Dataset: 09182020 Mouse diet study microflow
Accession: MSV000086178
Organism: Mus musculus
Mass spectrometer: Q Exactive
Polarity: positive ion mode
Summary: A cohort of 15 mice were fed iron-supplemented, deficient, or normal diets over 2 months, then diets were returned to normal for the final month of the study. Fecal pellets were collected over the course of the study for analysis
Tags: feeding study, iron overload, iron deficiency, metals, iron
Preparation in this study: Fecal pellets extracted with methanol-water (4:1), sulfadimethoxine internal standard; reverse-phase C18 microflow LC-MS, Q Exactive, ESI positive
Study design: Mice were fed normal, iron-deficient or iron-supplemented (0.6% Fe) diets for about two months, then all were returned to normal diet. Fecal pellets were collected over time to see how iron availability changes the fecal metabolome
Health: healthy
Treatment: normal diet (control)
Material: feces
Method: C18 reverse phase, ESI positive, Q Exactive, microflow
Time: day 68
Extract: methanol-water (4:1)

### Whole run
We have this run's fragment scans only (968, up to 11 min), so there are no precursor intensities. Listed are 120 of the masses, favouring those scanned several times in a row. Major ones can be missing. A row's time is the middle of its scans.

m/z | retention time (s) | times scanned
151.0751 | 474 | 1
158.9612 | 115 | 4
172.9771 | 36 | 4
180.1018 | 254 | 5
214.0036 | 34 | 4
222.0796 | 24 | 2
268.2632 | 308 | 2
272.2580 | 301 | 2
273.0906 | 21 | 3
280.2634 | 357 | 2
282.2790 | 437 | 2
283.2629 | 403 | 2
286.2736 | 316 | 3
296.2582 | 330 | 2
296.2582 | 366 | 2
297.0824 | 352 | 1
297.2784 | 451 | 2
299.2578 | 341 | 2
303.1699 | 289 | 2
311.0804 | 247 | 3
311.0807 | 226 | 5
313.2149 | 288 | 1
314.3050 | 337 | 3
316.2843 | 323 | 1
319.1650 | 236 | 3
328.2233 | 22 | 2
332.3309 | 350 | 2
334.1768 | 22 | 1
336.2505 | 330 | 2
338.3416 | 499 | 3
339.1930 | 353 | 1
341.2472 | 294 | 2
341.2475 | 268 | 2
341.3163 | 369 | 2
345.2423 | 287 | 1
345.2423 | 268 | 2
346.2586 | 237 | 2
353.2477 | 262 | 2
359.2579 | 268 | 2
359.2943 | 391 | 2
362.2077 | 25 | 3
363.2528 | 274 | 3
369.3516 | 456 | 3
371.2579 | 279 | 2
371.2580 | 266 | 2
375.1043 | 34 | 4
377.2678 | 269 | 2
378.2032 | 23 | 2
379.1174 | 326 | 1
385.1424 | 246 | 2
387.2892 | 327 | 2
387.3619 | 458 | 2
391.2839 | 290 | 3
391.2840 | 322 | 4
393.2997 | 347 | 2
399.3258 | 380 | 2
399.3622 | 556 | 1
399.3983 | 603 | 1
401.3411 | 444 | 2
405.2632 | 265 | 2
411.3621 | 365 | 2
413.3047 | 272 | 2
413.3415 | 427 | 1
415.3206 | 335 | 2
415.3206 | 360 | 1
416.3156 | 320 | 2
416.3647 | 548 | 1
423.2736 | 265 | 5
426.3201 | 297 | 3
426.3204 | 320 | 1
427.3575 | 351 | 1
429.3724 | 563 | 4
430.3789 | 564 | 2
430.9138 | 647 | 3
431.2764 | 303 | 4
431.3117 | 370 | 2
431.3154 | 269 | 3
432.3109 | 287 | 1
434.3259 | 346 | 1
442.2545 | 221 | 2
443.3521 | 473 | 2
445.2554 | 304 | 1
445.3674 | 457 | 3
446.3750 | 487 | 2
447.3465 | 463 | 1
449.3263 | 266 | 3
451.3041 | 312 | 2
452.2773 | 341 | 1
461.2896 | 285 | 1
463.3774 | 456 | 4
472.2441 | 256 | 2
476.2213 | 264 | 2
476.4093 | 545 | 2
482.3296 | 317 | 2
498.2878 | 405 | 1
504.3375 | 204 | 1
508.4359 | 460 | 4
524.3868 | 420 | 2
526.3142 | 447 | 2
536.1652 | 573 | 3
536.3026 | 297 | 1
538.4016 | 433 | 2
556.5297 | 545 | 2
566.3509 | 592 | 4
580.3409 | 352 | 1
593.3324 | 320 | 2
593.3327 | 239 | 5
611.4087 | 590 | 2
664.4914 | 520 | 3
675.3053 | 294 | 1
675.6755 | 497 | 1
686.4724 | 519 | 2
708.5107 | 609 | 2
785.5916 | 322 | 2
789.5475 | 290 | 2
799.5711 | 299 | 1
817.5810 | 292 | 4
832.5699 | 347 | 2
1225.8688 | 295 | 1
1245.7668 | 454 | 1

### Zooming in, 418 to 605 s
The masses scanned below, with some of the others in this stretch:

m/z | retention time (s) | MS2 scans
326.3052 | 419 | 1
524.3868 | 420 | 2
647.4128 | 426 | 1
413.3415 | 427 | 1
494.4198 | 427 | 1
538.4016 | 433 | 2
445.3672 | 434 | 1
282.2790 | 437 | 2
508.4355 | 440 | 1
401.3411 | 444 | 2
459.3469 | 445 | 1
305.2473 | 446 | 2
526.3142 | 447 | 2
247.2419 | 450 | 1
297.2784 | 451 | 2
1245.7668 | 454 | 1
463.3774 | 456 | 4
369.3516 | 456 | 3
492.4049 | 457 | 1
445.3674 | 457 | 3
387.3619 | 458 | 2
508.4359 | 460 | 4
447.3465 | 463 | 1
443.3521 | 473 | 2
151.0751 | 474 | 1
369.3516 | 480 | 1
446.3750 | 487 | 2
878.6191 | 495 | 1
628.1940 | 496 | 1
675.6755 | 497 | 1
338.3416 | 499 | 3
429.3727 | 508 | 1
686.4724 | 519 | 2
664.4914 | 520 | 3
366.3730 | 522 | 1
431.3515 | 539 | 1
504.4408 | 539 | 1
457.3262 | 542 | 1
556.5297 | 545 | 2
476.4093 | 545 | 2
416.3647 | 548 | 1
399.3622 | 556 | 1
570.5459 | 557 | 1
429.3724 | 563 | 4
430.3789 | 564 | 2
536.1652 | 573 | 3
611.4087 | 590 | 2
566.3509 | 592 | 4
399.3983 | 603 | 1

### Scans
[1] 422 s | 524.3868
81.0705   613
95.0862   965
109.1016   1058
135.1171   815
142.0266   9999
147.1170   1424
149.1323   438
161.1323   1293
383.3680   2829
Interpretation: Ion C30H55NO4P+, likely [M+H]+ of C30H54NO4P; structure open. Confidence 0.82. Likely class: Steroids and steroid derivatives.
Peak assignments:
  m/z 81.0705 C6H9+
  m/z 95.0862 C7H11+
  m/z 109.1016 C8H13+
  m/z 135.1171 C10H15+
  m/z 142.0266 C2H9NO4P+
  m/z 147.1170 C11H15+
  m/z 149.1323 C11H17+
  m/z 161.1323 C12H17+
  m/z 383.3680 C28H47+
Chance of each structure for C30H54NO4P [M+H]+:
  CC(C)C(C)CCC(C)C1CCC2C3CC=C4CC(OP(=O)(O)OCCN)CCC4(C)C3CCC12C (in silico), p=0.15
  none of these, p=0.85

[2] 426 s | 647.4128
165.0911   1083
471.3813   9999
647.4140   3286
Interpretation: Ion C35H60NaO9+, likely [M+Na]+ of C35H60O9; structure open. Confidence 0.98.
Peak assignments:
  m/z 165.0911 C10H13O2+
  m/z 471.3813 C29H52NaO3+
  m/z 647.4140 C35H60NaO9+ (precursor)

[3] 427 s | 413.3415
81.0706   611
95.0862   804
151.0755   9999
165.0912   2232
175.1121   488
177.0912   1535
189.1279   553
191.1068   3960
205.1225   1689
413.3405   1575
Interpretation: Composition C28H45O2+; not identified further. Confidence 0.99. Likely class: Prenol lipids.
Peak assignments:
  m/z 81.0706 C6H9+
  m/z 95.0862 C7H11+
  m/z 151.0755 C9H11O2+
  m/z 165.0912 C10H13O2+
  m/z 175.1121 C12H15O+
  m/z 177.0912 C11H13O2+
  m/z 189.1279 C13H17O+
  m/z 191.1068 C12H15O2+
  m/z 205.1225 C13H17O2+
  m/z 413.3405 C28H45O2+ (precursor)

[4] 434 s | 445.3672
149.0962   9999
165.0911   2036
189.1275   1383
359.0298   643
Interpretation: Composition C29H49O3+; not identified further. Confidence 1.00. Likely class: Prenol lipids.
Peak assignments:
  m/z 149.0962 C10H13O+
  m/z 165.0911 C10H13O2+
  m/z 189.1275 C13H17O+

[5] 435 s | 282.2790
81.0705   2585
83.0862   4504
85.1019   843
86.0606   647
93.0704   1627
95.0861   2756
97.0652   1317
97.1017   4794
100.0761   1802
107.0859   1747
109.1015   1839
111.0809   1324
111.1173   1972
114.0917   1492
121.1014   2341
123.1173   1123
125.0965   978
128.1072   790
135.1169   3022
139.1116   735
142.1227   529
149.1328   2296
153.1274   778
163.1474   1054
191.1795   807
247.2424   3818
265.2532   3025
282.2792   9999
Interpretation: Composition C18H36NO+; not identified further. Possibly formed in the source. Confidence 1.00.
Peak assignments:
  m/z 81.0705 C6H9+
  m/z 83.0862 C6H11+
  m/z 85.1019 C6H13+
  m/z 86.0606 C4H8NO+
  m/z 93.0704 C7H9+
  m/z 95.0861 C7H11+
  m/z 97.0652 C6H9O+
  m/z 97.1017 C7H13+
  m/z 100.0761 C5H10NO+
  m/z 107.0859 C8H11+
  m/z 109.1015 C8H13+
  m/z 111.0809 C7H11O+
  m/z 111.1173 C8H15+
  m/z 114.0917 C6H12NO+
  m/z 121.1014 C9H13+
  m/z 123.1173 C9H15+
  m/z 125.0965 C8H13O+
  m/z 128.1072 C7H14NO+
  m/z 135.1169 C10H15+
  m/z 139.1116 C9H15O+
  m/z 142.1227 C8H16NO+
  m/z 149.1328 C11H17+
  m/z 153.1274 C10H17O+
  m/z 247.2424 C18H31+ (loss of H2O + NH3)
  m/z 265.2532 C18H33O+ (loss of NH3)
  m/z 282.2792 C18H36NO+ (precursor)

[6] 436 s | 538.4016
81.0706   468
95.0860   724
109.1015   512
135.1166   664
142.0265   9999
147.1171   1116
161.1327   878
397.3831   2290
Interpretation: C31H56NO4P, [M+H]+, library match (level 2). SMILES CCC(CCC(C)C1CCC2C3CC=C4CC(OP(=O)(O)OCCN)CCC4(C)C3CCC12C)C(C)C.
Peak assignments:
  m/z 81.0706 C6H9+
  m/z 95.0860 C7H11+
  m/z 109.1015 C8H13+
  m/z 135.1166 C10H15+
  m/z 142.0265 C2H9NO4P+
  m/z 147.1171 C11H15+
  m/z 161.1327 C12H17+
  m/z 397.3831 C29H49+

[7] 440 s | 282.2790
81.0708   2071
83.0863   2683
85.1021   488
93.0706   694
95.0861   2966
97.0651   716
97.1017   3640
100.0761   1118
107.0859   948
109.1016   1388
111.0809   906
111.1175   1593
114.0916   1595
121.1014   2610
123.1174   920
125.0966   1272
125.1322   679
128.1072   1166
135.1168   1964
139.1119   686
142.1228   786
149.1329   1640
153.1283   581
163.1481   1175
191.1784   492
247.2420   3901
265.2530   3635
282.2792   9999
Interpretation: FA 18:1 amide, C18H35NO, [M+H]+ (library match).
Peak assignments:
  m/z 81.0708 C6H9+
  m/z 83.0863 C6H11+
  m/z 85.1021 C6H13+
  m/z 93.0706 C7H9+
  m/z 95.0861 C7H11+
  m/z 97.0651 C6H9O+
  m/z 97.1017 C7H13+
  m/z 100.0761 C5H10NO+
  m/z 107.0859 C8H11+
  m/z 109.1016 C8H13+
  m/z 111.0809 C7H11O+
  m/z 111.1175 C8H15+
  m/z 114.0916 C6H12NO+
  m/z 121.1014 C9H13+
  m/z 123.1174 C9H15+
  m/z 125.0966 C8H13O+
  m/z 125.1322 C9H17+
  m/z 128.1072 C7H14NO+
  m/z 135.1168 C10H15+
  m/z 139.1119 C9H15O+
  m/z 142.1228 C8H16NO+
  m/z 149.1329 C11H17+
  m/z 153.1283 C10H17O+
  m/z 247.2420 C18H31+ (loss of H2O + NH3)
  m/z 265.2530 C18H33O+ (loss of NH3)
  m/z 282.2792 C18H36NO+ (precursor)

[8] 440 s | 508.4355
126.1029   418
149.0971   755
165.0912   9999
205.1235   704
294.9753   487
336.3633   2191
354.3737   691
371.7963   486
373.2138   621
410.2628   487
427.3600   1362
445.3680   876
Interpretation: Composition C31H58NO4+; not identified further. Confidence 0.93.
Peak assignments:
  m/z 149.0971 C10H13O+
  m/z 165.0912 C10H13O2+
  m/z 205.1235 C13H17O2+
  m/z 336.3633 C23H46N+
  m/z 354.3737 C23H48NO+
  m/z 445.3680 C29H49O3+

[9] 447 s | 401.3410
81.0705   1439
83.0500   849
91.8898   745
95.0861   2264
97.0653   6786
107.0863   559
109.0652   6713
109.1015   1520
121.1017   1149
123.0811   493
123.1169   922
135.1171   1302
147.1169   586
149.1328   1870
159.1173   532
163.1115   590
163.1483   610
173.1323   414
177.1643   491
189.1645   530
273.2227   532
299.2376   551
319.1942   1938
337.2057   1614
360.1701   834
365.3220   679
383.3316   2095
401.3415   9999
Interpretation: Composition C27H45O2+; not identified further. Confidence 1.00.
Peak assignments:
  m/z 81.0705 C6H9+
  m/z 83.0500 C5H7O+
  m/z 95.0861 C7H11+
  m/z 97.0653 C6H9O+
  m/z 107.0863 C8H11+
  m/z 109.0652 C7H9O+
  m/z 109.1015 C8H13+
  m/z 121.1017 C9H13+
  m/z 123.0811 C8H11O+
  m/z 123.1169 C9H15+
  m/z 135.1171 C10H15+
  m/z 147.1169 C11H15+
  m/z 149.1328 C11H17+
  m/z 159.1173 C12H15+
  m/z 163.1115 C11H15O+
  m/z 163.1483 C12H19+
  m/z 173.1323 C13H17+
  m/z 177.1643 C13H21+
  m/z 189.1645 C14H21+
  m/z 299.2376 C21H31O+
  m/z 365.3220 C27H41+ (loss of 2 H2O)
  m/z 383.3316 C27H43O+ (loss of H2O)
  m/z 401.3415 C27H45O2+ (precursor)

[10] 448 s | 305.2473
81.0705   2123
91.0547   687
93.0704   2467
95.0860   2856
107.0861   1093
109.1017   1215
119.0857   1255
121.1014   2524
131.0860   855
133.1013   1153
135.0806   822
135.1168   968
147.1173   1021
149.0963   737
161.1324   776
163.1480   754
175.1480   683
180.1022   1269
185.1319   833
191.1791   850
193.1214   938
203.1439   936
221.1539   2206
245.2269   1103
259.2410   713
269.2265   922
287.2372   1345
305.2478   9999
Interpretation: Composition C20H33O2+; not identified further. Confidence 1.00.
Peak assignments:
  m/z 81.0705 C6H9+
  m/z 91.0547 C7H7+
  m/z 93.0704 C7H9+
  m/z 95.0860 C7H11+
  m/z 107.0861 C8H11+
  m/z 109.1017 C8H13+
  m/z 119.0857 C9H11+
  m/z 121.1014 C9H13+
  m/z 131.0860 C10H11+
  m/z 133.1013 C10H13+
  m/z 135.0806 C9H11O+
  m/z 135.1168 C10H15+
  m/z 147.1173 C11H15+
  m/z 149.0963 C10H13O+
  m/z 161.1324 C12H17+
  m/z 163.1480 C12H19+
  m/z 175.1480 C13H19+
  m/z 191.1791 C14H23+
  m/z 203.1439 C14H19O+
  m/z 221.1539 C14H21O2+ (loss of C6H12)
  m/z 245.2269 C18H29+ (loss of C2H4O2)
  m/z 269.2265 C20H29+ (loss of 2 H2O)
  m/z 287.2372 C20H31O+ (loss of H2O)
  m/z 305.2478 C20H33O2+ (precursor)

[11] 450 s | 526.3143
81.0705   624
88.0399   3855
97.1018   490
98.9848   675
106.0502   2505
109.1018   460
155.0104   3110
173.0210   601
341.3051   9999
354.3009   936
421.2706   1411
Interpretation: Tentative: LPS 18:0 (C24H48NO9P, [M+H]+).
Peak assignments:
  m/z 97.1018 C7H13+
  m/z 98.9848 H4O4P+
  m/z 106.0502 C3H8NO3+
  m/z 109.1018 C8H13+
  m/z 155.0104 C3H8O5P+
  m/z 173.0210 C3H10O6P+
  m/z 341.3051 C21H41O3+
  m/z 354.3009 C21H40NO3+
  m/z 421.2706 C21H42O6P+

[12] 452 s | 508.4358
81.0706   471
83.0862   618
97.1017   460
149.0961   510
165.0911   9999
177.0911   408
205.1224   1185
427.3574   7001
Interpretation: Composition C31H58NO4+; not identified further. Confidence 1.00.
Peak assignments:
  m/z 81.0706 C6H9+
  m/z 83.0862 C6H11+
  m/z 97.1017 C7H13+
  m/z 149.0961 C10H13O+
  m/z 165.0911 C10H13O2+
  m/z 177.0911 C11H13O2+
  m/z 205.1224 C13H17O2+
  m/z 427.3574 C29H47O2+

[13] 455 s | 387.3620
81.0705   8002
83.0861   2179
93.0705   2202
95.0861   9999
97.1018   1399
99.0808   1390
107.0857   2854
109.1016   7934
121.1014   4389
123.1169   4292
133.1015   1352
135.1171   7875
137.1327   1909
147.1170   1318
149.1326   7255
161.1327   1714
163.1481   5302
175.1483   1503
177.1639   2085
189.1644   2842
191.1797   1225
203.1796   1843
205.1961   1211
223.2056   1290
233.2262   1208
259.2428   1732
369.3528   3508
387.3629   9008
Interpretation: Composition C27H47O+; not identified further. Confidence 1.00.
Peak assignments:
  m/z 81.0705 C6H9+
  m/z 83.0861 C6H11+
  m/z 93.0705 C7H9+
  m/z 95.0861 C7H11+
  m/z 97.1018 C7H13+
  m/z 99.0808 C6H11O+
  m/z 107.0857 C8H11+
  m/z 109.1016 C8H13+
  m/z 121.1014 C9H13+
  m/z 123.1169 C9H15+
  m/z 133.1015 C10H13+
  m/z 135.1171 C10H15+
  m/z 137.1327 C10H17+
  m/z 147.1170 C11H15+
  m/z 149.1326 C11H17+
  m/z 161.1327 C12H17+
  m/z 163.1481 C12H19+
  m/z 175.1483 C13H19+
  m/z 177.1639 C13H21+
  m/z 189.1644 C14H21+
  m/z 191.1797 C14H23+
  m/z 203.1796 C15H23+
  m/z 205.1961 C15H25+
  m/z 223.2056 C15H27O+
  m/z 233.2262 C17H29+
  m/z 259.2428 C19H31+
  m/z 369.3528 C27H45+ (loss of H2O)
  m/z 387.3629 C27H47O+ (precursor)
Chance of each structure for C27H46O [M+H]+:
  CC(CO)CC=CC(C)C1CCC2C3CCC4CCCCC4(C)C3CCC12C, p=0.11
  Cholestan-3-One, CC(C)CCCC(C)C1CCC2C3CCC4CC(=O)CCC4(C)C3CCC12C, p=0.08
  CCCC(=O)CCC(C)C1CCC2C3CCC4CCCCC4(C)C3CCC12C, p=0.04
  none of these, p=0.77

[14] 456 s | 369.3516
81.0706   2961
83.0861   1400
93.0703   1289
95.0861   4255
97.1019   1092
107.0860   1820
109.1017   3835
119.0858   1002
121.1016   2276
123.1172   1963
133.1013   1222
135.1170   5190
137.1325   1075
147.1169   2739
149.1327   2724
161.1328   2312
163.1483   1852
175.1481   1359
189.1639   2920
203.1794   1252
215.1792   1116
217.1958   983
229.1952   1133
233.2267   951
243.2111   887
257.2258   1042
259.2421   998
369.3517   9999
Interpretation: Composition C27H45+; not identified further. Confidence 1.00. Likely class: Steroids and steroid derivatives.
Peak assignments:
  m/z 81.0706 C6H9+
  m/z 83.0861 C6H11+
  m/z 93.0703 C7H9+
  m/z 95.0861 C7H11+
  m/z 97.1019 C7H13+
  m/z 107.0860 C8H11+
  m/z 109.1017 C8H13+
  m/z 119.0858 C9H11+
  m/z 121.1016 C9H13+
  m/z 123.1172 C9H15+
  m/z 133.1013 C10H13+
  m/z 135.1170 C10H15+
  m/z 137.1325 C10H17+
  m/z 147.1169 C11H15+
  m/z 149.1327 C11H17+
  m/z 161.1328 C12H17+
  m/z 163.1483 C12H19+
  m/z 175.1481 C13H19+
  m/z 189.1639 C14H21+
  m/z 203.1794 C15H23+
  m/z 215.1792 C16H23+
  m/z 217.1958 C16H25+
  m/z 229.1952 C17H25+
  m/z 233.2267 C17H29+
  m/z 243.2111 C18H27+
  m/z 257.2258 C19H29+
  m/z 259.2421 C19H31+
  m/z 369.3517 C27H45+ (precursor)

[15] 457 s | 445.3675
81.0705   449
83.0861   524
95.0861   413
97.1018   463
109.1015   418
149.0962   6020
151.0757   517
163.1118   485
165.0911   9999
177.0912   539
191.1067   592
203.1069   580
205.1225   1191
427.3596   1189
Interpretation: Composition C29H49O3+; not identified further. Confidence 1.00. Likely class: Prenol lipids.
Peak assignments:
  m/z 81.0705 C6H9+
  m/z 83.0861 C6H11+
  m/z 95.0861 C7H11+
  m/z 97.1018 C7H13+
  m/z 109.1015 C8H13+
  m/z 149.0962 C10H13O+
  m/z 151.0757 C9H11O2+
  m/z 163.1118 C11H15O+
  m/z 165.0911 C10H13O2+
  m/z 177.0912 C11H13O2+
  m/z 191.1067 C12H15O2+
  m/z 203.1069 C13H15O2+
  m/z 205.1225 C13H17O2+

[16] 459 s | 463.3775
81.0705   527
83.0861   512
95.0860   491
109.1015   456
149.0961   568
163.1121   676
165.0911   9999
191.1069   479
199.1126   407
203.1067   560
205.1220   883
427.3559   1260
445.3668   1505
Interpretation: Composition C29H51O4+; not identified further. Confidence 1.00. Likely class: Prenol lipids.
Peak assignments:
  m/z 81.0705 C6H9+
  m/z 83.0861 C6H11+
  m/z 95.0860 C7H11+
  m/z 109.1015 C8H13+
  m/z 149.0961 C10H13O+
  m/z 163.1121 C11H15O+
  m/z 165.0911 C10H13O2+
  m/z 191.1069 C12H15O2+
  m/z 199.1126 C14H15O+
  m/z 203.1067 C13H15O2+
  m/z 205.1220 C13H17O2+
  m/z 445.3668 C29H49O3+ (loss of H2O)

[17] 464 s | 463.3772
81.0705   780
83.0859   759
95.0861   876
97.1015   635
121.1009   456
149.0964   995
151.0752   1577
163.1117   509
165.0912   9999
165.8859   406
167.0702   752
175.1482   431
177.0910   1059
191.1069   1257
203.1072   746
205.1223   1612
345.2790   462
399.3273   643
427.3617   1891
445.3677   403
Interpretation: Ion C29H51O4+, likely [M+H]+ of C29H50O4; structure open. Confidence 0.95. Likely class: Prenol lipids.
Peak assignments:
  m/z 81.0705 C6H9+
  m/z 83.0859 C6H11+
  m/z 95.0861 C7H11+
  m/z 97.1015 C7H13+
  m/z 121.1009 C9H13+
  m/z 149.0964 C10H13O+
  m/z 151.0752 C9H11O2+
  m/z 163.1117 C11H15O+
  m/z 165.0912 C10H13O2+
  m/z 167.0702 C9H11O3+
  m/z 175.1482 C13H19+
  m/z 177.0910 C11H13O2+
  m/z 191.1069 C12H15O2+
  m/z 203.1072 C13H15O2+
  m/z 205.1223 C13H17O2+
  m/z 345.2790 C23H37O2+
  m/z 399.3273 C27H43O2+
  m/z 445.3677 C29H49O3+ (loss of H2O)
Chance of each structure for C29H50O4 [M+H]+:
  Cc1c(C)c2c(c(C)c1O)CCC(C)(CCCC(C)CCCC(C)(O)CCCC(C)(C)O)O2, p=0.24
  Cc1c(C)c2c(c(C)c1O)CCC(C)(CCCC(C)CC(O)CC(C)CCCC(C)(C)O)O2, p=0.09
  none of these, p=0.67

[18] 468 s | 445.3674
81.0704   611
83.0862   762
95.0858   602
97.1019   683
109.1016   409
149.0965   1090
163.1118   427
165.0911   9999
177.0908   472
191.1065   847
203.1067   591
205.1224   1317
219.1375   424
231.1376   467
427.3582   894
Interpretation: Elutes with scan 17, and together they fit one molecule, C29H50O4, as [M+H]+ there and [M+H-H2O]+ here. The ion is then C29H49O3+.
Peak assignments:
  m/z 81.0704 C6H9+
  m/z 83.0862 C6H11+
  m/z 95.0858 C7H11+
  m/z 97.1019 C7H13+
  m/z 109.1016 C8H13+
  m/z 149.0965 C10H13O+
  m/z 163.1118 C11H15O+
  m/z 165.0911 C10H13O2+
  m/z 177.0908 C11H13O2+
  m/z 191.1065 C12H15O2+
  m/z 203.1067 C13H15O2+
  m/z 205.1224 C13H17O2+
  m/z 219.1375 C14H19O2+
  m/z 231.1376 C15H19O2+
  m/z 427.3582 C29H47O2+ (loss of H2O)

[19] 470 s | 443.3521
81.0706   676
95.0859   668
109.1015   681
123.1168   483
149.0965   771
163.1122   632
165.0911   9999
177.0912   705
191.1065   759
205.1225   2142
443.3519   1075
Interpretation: Composition C29H47O3+; not identified further. Confidence 1.00. Likely class: Prenol lipids.
Peak assignments:
  m/z 81.0706 C6H9+
  m/z 95.0859 C7H11+
  m/z 109.1015 C8H13+
  m/z 123.1168 C9H15+
  m/z 149.0965 C10H13O+
  m/z 163.1122 C11H15O+
  m/z 165.0911 C10H13O2+
  m/z 177.0912 C11H13O2+
  m/z 191.1065 C12H15O2+
  m/z 205.1225 C13H17O2+
  m/z 443.3519 C29H47O3+ (precursor)

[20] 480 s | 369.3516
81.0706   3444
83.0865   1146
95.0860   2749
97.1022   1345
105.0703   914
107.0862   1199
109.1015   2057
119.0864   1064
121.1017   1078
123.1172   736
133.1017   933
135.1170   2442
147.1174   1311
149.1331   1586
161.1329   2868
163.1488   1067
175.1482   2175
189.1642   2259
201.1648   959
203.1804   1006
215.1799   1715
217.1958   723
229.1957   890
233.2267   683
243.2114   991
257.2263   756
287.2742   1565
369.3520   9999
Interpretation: Composition C27H45+; not identified further. Confidence 1.00. Likely class: Steroids and steroid derivatives.
Peak assignments:
  m/z 81.0706 C6H9+
  m/z 83.0865 C6H11+
  m/z 95.0860 C7H11+
  m/z 97.1022 C7H13+
  m/z 105.0703 C8H9+
  m/z 107.0862 C8H11+
  m/z 109.1015 C8H13+
  m/z 119.0864 C9H11+
  m/z 121.1017 C9H13+
  m/z 123.1172 C9H15+
  m/z 133.1017 C10H13+
  m/z 135.1170 C10H15+
  m/z 147.1174 C11H15+
  m/z 149.1331 C11H17+
  m/z 161.1329 C12H17+
  m/z 163.1488 C12H19+
  m/z 175.1482 C13H19+
  m/z 189.1642 C14H21+
  m/z 201.1648 C15H21+
  m/z 203.1804 C15H23+
  m/z 215.1799 C16H23+
  m/z 217.1958 C16H25+
  m/z 229.1957 C17H25+
  m/z 233.2267 C17H29+
  m/z 243.2114 C18H27+
  m/z 257.2263 C19H29+
  m/z 287.2742 C21H35+ (loss of C6H10)
  m/z 369.3520 C27H45+ (precursor)
Chance of each structure:
  Cholestan-3-One, CC(C)CCCC(C)C1CCC2C3CCC4CC(=O)CCC4(C)C3CCC12C as [M+H-H2O]+, p=0.18
  5-beta-cholestan-3-beta,6-beta-diol, CC(C)CCCC(C)C1CCC2C3CC(O)C4CC(O)CCC4(C)C3CCC12C as [M+H-2H2O]+, p=0.07
  5beta-cholestane-3alpha,7alpha-diol, CC(C)CCCC(C)C1CCC2C3C(O)CC4CC(O)CCC4(C)C3CCC12C as [M+H-2H2O]+, p=0.06
  5alpha-Hydroxycholesterol, CC(C)CCCC(C)C1CCC2C3CCC4(O)CC(O)CCC4(C)C3CCC12C as [M+H-2H2O]+, p=0.06
  CC(C)CCCC(C)C1CCC2C3CCC4CC(O)CC(O)C4(C)C3CCC12C as [M+H-2H2O]+, p=0.05
  none of these, p=0.58

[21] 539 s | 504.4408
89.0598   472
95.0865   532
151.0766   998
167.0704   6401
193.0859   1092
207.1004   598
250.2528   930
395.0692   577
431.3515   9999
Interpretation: Tentative composition C32H58NO3+. Confidence 0.61.
Peak assignments:
  m/z 95.0865 C7H11+
  m/z 167.0704 C9H11O3+
  m/z 193.0859 C11H13O3+
  m/z 250.2528 C17H32N+
  m/z 431.3515 C28H47O3+ (loss of C4H11N)

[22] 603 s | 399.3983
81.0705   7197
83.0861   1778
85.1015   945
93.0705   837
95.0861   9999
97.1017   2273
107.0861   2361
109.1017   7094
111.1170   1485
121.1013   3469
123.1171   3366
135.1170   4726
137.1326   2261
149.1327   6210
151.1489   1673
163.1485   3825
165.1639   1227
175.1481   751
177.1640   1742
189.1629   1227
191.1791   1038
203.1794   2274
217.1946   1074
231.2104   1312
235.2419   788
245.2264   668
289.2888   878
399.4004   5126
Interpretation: Composition C29H51+; not identified further. Confidence 0.92. Likely class: Steroids and steroid derivatives.
Peak assignments:
  m/z 81.0705 C6H9+
  m/z 83.0861 C6H11+
  m/z 85.1015 C6H13+
  m/z 93.0705 C7H9+
  m/z 95.0861 C7H11+
  m/z 97.1017 C7H13+
  m/z 107.0861 C8H11+
  m/z 109.1017 C8H13+
  m/z 111.1170 C8H15+
  m/z 121.1013 C9H13+
  m/z 123.1171 C9H15+
  m/z 135.1170 C10H15+
  m/z 137.1326 C10H17+
  m/z 149.1327 C11H17+
  m/z 151.1489 C11H19+
  m/z 163.1485 C12H19+
  m/z 165.1639 C12H21+
  m/z 175.1481 C13H19+
  m/z 177.1640 C13H21+
  m/z 191.1791 C14H23+
  m/z 203.1794 C15H23+
  m/z 217.1946 C16H25+
  m/z 231.2104 C17H27+
  m/z 235.2419 C17H31+
  m/z 245.2264 C18H29+
  m/z 289.2888 C21H37+
  m/z 399.4004 C29H51+ (precursor)

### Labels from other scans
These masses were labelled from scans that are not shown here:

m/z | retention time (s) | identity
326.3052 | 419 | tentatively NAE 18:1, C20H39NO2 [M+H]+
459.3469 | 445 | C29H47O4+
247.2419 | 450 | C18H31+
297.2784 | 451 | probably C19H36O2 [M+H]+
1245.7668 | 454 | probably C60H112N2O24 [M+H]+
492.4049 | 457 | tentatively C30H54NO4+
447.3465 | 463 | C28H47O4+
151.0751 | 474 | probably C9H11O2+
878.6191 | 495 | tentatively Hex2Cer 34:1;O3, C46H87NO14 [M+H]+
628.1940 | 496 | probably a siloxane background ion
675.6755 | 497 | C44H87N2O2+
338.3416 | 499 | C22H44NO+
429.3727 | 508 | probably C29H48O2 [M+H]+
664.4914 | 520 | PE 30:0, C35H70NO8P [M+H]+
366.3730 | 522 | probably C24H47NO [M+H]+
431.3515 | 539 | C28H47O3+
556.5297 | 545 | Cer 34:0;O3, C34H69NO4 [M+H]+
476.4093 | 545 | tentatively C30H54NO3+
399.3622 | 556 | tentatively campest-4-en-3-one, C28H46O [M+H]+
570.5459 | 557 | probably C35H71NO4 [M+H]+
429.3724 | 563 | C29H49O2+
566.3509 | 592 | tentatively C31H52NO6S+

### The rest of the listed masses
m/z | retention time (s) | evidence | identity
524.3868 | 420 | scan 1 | probably C30H54NO4P [M+H]+
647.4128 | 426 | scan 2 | probably C35H60O9 [M+Na]+
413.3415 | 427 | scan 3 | C28H45O2+
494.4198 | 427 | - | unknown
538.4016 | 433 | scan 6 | putatively CCC(CCC(C)C1CCC2C3CC=C4CC(OP(=O)(O)OCCN)CCC4(C)C3CCC12C)C(C)C, C31H56NO4P [M+H]+
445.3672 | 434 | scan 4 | C29H49O3+
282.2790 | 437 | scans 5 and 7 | putatively FA 18:1 amide, C18H35NO [M+H]+, usually a lab contaminant
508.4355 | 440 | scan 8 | C31H58NO4+
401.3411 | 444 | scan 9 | C27H45O2+
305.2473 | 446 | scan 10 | C20H33O2+
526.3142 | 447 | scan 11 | tentatively LPS 18:0 or an isomer, C24H48NO9P [M+H]+
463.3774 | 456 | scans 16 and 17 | probably C29H50O4 [M+H]+
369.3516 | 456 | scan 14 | C27H45+
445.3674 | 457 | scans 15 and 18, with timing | probably [M+H-H2O]+ of the molecule that gives 463.3774 (C29H50O4)
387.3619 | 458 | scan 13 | C27H47O+
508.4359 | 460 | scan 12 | C31H58NO4+
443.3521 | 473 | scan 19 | C29H47O3+
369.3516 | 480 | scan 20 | C27H45+
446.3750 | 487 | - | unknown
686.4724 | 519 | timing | probably [M+Na]+ of the molecule that gives 664.4914 (PE 30:0)
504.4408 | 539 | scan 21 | tentatively C32H58NO3+
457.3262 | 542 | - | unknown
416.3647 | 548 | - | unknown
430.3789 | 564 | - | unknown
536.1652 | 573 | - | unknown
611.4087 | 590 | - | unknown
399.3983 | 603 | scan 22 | C29H51+

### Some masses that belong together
- At 456 s, 2 masses probably come from one molecule, C29H50O4: 463.3774 [M+H]+ and 445.3674 [M+H-H2O]+.
- At 520 s, 2 masses probably come from one molecule, PE 30:0 (C35H70NO8P): 664.4914 [M+H]+ and 686.4724 [M+Na]+.